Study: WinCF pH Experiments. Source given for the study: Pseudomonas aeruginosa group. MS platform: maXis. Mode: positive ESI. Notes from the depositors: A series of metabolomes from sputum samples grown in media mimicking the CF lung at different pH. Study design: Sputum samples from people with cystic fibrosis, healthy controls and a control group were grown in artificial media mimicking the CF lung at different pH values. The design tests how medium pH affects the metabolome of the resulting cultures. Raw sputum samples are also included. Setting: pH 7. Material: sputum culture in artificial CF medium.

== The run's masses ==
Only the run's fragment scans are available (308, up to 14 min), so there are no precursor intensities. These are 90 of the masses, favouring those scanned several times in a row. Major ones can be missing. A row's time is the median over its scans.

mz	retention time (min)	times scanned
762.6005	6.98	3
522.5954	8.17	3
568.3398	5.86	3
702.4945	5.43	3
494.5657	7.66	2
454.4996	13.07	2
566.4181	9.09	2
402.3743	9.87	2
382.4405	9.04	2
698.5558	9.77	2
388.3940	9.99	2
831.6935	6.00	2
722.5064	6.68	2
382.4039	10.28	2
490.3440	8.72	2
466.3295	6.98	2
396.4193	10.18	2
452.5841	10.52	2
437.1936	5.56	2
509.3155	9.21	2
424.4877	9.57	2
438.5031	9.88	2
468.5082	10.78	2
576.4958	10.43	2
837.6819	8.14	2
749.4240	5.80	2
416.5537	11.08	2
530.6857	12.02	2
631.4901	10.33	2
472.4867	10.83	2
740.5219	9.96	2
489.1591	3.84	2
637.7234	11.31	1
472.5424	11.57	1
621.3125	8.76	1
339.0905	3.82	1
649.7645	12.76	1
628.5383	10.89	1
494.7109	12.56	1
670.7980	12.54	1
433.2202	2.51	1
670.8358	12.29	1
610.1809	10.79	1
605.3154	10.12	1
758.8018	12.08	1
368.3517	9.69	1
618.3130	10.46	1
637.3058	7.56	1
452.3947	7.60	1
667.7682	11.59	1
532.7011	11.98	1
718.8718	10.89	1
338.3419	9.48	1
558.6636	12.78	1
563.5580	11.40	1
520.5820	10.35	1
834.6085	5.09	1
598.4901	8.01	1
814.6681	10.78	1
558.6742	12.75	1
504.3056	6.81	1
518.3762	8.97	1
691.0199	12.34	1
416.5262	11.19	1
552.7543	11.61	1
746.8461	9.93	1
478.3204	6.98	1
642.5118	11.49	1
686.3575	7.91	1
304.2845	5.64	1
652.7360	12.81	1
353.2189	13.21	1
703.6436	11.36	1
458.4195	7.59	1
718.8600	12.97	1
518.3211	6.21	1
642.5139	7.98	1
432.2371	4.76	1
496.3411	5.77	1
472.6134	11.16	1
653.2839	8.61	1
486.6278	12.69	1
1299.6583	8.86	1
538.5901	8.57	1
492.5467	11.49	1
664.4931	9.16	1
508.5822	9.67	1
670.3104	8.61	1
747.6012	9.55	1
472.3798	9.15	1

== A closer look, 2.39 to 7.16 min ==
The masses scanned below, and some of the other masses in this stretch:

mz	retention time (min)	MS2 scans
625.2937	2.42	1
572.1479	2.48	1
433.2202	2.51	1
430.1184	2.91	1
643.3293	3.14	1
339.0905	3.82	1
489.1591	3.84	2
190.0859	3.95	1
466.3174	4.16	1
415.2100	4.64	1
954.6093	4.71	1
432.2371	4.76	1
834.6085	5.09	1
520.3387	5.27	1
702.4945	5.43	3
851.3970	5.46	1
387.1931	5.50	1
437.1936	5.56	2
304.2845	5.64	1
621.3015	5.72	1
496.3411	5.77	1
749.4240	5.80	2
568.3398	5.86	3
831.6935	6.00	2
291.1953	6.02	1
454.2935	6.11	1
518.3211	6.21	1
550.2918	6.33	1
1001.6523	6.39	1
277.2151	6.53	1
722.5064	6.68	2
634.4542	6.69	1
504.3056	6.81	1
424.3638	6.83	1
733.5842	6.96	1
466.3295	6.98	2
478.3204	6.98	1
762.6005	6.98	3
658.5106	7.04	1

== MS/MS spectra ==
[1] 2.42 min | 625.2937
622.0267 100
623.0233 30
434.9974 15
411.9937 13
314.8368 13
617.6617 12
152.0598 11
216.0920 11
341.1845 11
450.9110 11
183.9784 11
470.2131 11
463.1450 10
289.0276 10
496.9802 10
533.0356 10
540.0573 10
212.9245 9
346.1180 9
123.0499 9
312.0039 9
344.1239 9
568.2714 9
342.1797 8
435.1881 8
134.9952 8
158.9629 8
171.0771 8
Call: Ion formula probably C29H42N6NaO8+. This spectrum alone may not be enough to confirm it. Much of the strong signal is not assigned to this ion.

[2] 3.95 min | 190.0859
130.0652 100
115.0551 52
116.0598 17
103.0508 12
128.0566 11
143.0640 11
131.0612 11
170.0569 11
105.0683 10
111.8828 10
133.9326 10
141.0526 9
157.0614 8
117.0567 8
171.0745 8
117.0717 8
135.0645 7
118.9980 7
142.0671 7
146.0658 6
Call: Ion C11H12NO2+, likely [M+H]+ of C11H11NO2; structure open.
Candidates for C11H11NO2 [M+H]+, with the chance of each:
Indole-3-propionic acid, O=C(O)CCc1c[nH]c2ccccc12, p=30%
other, p=70%
Peak assignments:
115.0551 C9H7+ (C2H5NO2 lost)
130.0652 C9H8N+ (C2H4O2 lost)

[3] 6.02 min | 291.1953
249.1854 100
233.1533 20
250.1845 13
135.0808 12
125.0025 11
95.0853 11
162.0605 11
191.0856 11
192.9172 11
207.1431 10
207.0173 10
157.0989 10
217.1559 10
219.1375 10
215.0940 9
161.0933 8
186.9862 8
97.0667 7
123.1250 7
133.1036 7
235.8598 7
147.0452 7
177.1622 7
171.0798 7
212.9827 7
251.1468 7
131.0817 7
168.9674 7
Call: Ion formula C18H27O3+; adduct and structure open.
Peak assignments:
95.0853 C7H11+
135.0808 C9H11O+
219.1375 C14H19O2+ (C4H8O lost)
233.1533 C15H21O2+ (C3H6O lost)
249.1854 C16H25O2+ (C2H2O lost)

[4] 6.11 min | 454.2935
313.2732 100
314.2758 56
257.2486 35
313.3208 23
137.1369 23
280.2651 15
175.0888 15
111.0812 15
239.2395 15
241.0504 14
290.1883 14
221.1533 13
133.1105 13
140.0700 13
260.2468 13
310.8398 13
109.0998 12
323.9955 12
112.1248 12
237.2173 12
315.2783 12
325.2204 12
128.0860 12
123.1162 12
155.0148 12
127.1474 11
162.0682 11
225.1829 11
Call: [M+H]+ of LPE 16:0, C21H44NO7P (rule-based lipid annotation).
Peak assignments:
111.0812 C7H11O+
123.1162 C9H15+
127.1474 C9H19+
140.0700 C7H10NO2+
221.1533 C14H21O2+
257.2486 C16H33O2+
290.1883 C14H29NO3P+
313.2732 C19H37O3+

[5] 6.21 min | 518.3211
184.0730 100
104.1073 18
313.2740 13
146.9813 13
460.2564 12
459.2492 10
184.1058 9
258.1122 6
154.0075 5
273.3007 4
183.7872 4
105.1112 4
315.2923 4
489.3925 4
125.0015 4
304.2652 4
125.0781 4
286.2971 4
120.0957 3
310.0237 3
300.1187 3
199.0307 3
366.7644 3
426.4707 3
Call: Ion formula probably C24H50NNaO7P+. Class: Glycerophospholipids.
Peak assignments:
104.1073 C5H14NO+
146.9813 C2H5NaO4P+
313.2740 C19H37O3+
459.2492 C21H41NaO7P+ (C3H9N lost)

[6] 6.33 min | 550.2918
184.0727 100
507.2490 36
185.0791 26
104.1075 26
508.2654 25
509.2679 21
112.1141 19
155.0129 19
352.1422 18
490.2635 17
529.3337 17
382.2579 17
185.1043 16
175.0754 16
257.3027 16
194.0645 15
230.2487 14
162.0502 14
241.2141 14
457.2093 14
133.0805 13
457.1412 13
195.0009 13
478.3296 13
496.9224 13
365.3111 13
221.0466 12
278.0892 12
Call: By mass alone: 104.1075 C5H14NO+. Formula: undetermined. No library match.

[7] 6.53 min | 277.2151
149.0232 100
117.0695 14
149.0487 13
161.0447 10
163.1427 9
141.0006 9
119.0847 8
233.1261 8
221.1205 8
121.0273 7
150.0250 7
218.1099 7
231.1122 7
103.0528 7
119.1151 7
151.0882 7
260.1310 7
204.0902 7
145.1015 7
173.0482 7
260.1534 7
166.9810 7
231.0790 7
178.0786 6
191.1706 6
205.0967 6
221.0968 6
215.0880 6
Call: Ion formula probably C18H29O2+. Much of the strong signal is not assigned to this ion.

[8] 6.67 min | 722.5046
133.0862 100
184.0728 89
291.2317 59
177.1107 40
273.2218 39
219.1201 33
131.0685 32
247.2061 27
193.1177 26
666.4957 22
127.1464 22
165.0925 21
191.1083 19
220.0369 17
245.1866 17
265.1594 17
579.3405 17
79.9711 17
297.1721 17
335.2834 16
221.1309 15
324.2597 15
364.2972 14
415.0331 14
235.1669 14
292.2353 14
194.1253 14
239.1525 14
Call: By mass alone: 133.0862 C6H13O3+. Formula: undetermined. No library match.

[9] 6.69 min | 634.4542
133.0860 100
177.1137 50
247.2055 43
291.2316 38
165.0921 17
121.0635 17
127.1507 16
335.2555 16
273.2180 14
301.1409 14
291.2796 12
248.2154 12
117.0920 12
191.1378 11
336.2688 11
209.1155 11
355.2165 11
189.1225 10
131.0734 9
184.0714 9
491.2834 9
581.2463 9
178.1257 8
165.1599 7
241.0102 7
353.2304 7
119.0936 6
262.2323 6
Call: Ion formula C33H64NO10+; adduct and structure open. A better scan would help confirm this.
Peak assignments:
133.0860 C6H13O3+
177.1137 C11H15NO+•
247.2055 C17H27O+
291.2316 C19H31O2+
335.2555 C21H35O3+
336.2688 C24H34N+
491.2834 C24H43O10+

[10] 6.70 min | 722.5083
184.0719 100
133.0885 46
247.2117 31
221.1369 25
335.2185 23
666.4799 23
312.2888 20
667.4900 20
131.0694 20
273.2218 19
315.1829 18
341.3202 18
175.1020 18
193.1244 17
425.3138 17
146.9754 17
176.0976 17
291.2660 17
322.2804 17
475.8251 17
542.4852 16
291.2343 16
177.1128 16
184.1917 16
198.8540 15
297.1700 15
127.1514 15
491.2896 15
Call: The ion is best explained as C41H73NO7P+.
Peak assignments:
131.0694 C6H11O3+
184.0719 C5H15NO4P+
273.2218 C19H29O+
291.2660 C20H35O+
312.2888 C19H38NO2+
315.1829 C19H25NO3+•
341.3202 C25H41+
491.2896 C28H44O5P+
667.4900 C38H70NO6P+•

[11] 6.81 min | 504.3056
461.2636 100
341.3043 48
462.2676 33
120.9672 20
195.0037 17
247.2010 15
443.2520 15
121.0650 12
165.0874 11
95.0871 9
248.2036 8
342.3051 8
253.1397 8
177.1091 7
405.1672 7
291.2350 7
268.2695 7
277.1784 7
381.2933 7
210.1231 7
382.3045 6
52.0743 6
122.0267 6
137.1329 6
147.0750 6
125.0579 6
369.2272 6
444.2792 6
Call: Likely the lipid LPE 18:0 (C23H48NO7P, [M+Na]+).
Peak assignments:
121.0650 C8H9O+
125.0579 C5H10NaO2+
137.1329 C10H17+
165.0874 C8H14NaO2+
195.0037 C3H9NaO6P+
253.1397 C12H22NaO4+
341.3043 C21H41O3+
443.2520 C21H41NaO6P+ (C2H7NO lost)
461.2636 C21H43NaO7P+ (C2H5N lost)

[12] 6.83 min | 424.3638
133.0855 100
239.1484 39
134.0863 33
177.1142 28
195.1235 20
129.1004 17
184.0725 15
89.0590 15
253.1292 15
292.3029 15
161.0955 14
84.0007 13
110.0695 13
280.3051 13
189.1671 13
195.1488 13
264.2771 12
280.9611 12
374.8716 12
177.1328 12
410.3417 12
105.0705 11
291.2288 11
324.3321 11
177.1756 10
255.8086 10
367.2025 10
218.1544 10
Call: Likely Laureth-5, CCCCCCCCCCCCOCCOCCOCCOCCOCCO or a close isomer (C22H46O6, [M+NH4]+).

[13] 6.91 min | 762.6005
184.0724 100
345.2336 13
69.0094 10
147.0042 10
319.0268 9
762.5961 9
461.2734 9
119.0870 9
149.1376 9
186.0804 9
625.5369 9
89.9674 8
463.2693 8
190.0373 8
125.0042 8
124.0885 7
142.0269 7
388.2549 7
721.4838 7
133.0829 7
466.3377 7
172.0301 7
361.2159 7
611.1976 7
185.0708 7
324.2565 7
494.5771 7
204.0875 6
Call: phosphatidylcholine; PC 34:0; C42H84NO8P; [M+H]+.
Peak assignments:
142.0269 C2H9NO4P+
147.0042 CH8O6P+
184.0724 C5H15NO4P+
204.0875 C8H14NO5+
762.5961 C42H85NO8P+ (precursor)

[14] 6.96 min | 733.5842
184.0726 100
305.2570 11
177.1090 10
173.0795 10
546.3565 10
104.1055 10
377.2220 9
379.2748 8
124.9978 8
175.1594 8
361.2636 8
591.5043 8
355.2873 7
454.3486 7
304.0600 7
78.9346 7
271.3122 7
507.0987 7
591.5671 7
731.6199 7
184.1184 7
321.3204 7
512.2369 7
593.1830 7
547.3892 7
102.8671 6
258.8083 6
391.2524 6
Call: Ion formula probably C40H82N2O7P+.
Peak assignments:
124.9978 C4HN2O3+
173.0795 C8H13O4+
184.0726 C5H15NO4P+
271.3122 C17H39N2+
305.2570 C19H33N2O+
547.3892 C28H56N2O6P+
591.5671 C39H75O3+

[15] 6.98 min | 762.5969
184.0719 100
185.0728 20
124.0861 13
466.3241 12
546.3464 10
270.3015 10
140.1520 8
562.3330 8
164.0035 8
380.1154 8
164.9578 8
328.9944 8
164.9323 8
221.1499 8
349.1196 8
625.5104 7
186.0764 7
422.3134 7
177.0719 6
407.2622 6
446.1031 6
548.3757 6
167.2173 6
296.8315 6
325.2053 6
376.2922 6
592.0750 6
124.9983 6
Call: Level 3: PC 34:0 | C42H84NO8P | [M+H]+.
Peak assignments:
164.9578 C3H2O6P+
184.0719 C5H15NO4P+

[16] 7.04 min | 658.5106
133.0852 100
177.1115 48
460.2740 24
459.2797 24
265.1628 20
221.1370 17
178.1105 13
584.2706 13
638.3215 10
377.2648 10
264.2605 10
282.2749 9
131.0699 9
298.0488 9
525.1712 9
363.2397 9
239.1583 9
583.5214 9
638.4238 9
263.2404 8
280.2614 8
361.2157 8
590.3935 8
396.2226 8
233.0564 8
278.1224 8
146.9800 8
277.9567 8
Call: Ion formula probably C33H72NO11+.
Peak assignments:
131.0699 C6H11O3+
133.0852 C6H13O3+
177.1115 C8H17O4+
221.1370 C10H21O5+
265.1628 C12H25O6+
278.1224 C11H20NO7+
280.2614 C18H34NO+
459.2797 C20H43O11+
460.2740 C19H42NO11+

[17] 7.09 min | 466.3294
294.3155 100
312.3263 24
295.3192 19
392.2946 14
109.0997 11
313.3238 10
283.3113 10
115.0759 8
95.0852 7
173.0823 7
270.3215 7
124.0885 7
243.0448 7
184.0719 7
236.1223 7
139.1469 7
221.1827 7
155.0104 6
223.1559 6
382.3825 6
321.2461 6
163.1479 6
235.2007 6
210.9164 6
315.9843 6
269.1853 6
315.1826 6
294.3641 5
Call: Tentatively the lipid LPE O-18:1 (C23H48NO6P, [M+H]+).
Peak assignments:
95.0852 C7H11+
115.0759 C6H11O2+
155.0104 C3H8O5P+
163.1479 C12H19+
184.0719 C5H15NO4P+
294.3155 C20H40N+
312.3263 C20H42NO+

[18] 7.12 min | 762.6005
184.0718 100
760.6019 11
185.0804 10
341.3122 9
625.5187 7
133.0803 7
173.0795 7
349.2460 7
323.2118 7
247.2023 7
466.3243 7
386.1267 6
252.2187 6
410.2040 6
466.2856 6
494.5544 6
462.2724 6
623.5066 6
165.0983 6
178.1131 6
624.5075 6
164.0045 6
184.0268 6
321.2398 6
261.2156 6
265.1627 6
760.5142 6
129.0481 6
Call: Level 3: PC 34:0 | C42H84NO8P | [M+H]+.
Peak assignments:
173.0795 C8H13O4+
185.0804 C9H13O4+

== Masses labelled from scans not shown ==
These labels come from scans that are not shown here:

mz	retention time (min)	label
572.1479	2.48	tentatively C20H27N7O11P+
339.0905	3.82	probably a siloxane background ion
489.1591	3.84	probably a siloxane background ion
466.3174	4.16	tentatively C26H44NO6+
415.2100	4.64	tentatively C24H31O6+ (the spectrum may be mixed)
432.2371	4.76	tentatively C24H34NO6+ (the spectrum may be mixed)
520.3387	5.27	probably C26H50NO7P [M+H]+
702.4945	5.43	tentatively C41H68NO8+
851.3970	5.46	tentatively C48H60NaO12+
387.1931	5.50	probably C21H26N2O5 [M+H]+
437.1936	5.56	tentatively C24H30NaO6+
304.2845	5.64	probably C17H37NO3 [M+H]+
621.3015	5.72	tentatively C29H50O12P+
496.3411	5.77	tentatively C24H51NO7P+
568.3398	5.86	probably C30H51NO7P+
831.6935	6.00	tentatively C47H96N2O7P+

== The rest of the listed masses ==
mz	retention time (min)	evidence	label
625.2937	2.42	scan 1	tentatively C29H42N6NaO8+ (the spectrum may be mixed)
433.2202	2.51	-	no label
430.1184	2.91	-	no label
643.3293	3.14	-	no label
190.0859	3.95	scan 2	probably C11H11NO2 [M+H]+
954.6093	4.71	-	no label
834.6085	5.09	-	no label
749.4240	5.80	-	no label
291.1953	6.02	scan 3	C18H27O3+
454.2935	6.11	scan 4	LPE 16:0, C21H44NO7P [M+H]+
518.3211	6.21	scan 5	tentatively C24H50NNaO7P+
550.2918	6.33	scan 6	no label
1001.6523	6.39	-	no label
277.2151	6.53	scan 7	tentatively C18H29O2+ (the spectrum may be mixed)
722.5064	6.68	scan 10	C41H73NO7P+
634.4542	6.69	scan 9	probably C33H64NO10+
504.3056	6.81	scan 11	likely LPE 18:0, C23H48NO7P [M+Na]+
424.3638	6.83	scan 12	likely Laureth-5 or an isomer, C22H46O6 [M+NH4]+, usually a lab contaminant
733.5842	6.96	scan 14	tentatively C40H82N2O7P+
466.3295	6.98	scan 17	tentatively LPE O-18:1, C23H48NO6P [M+H]+
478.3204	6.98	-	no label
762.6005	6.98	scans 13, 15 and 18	PC 34:0, C42H84NO8P [M+H]+
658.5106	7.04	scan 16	tentatively C33H72NO11+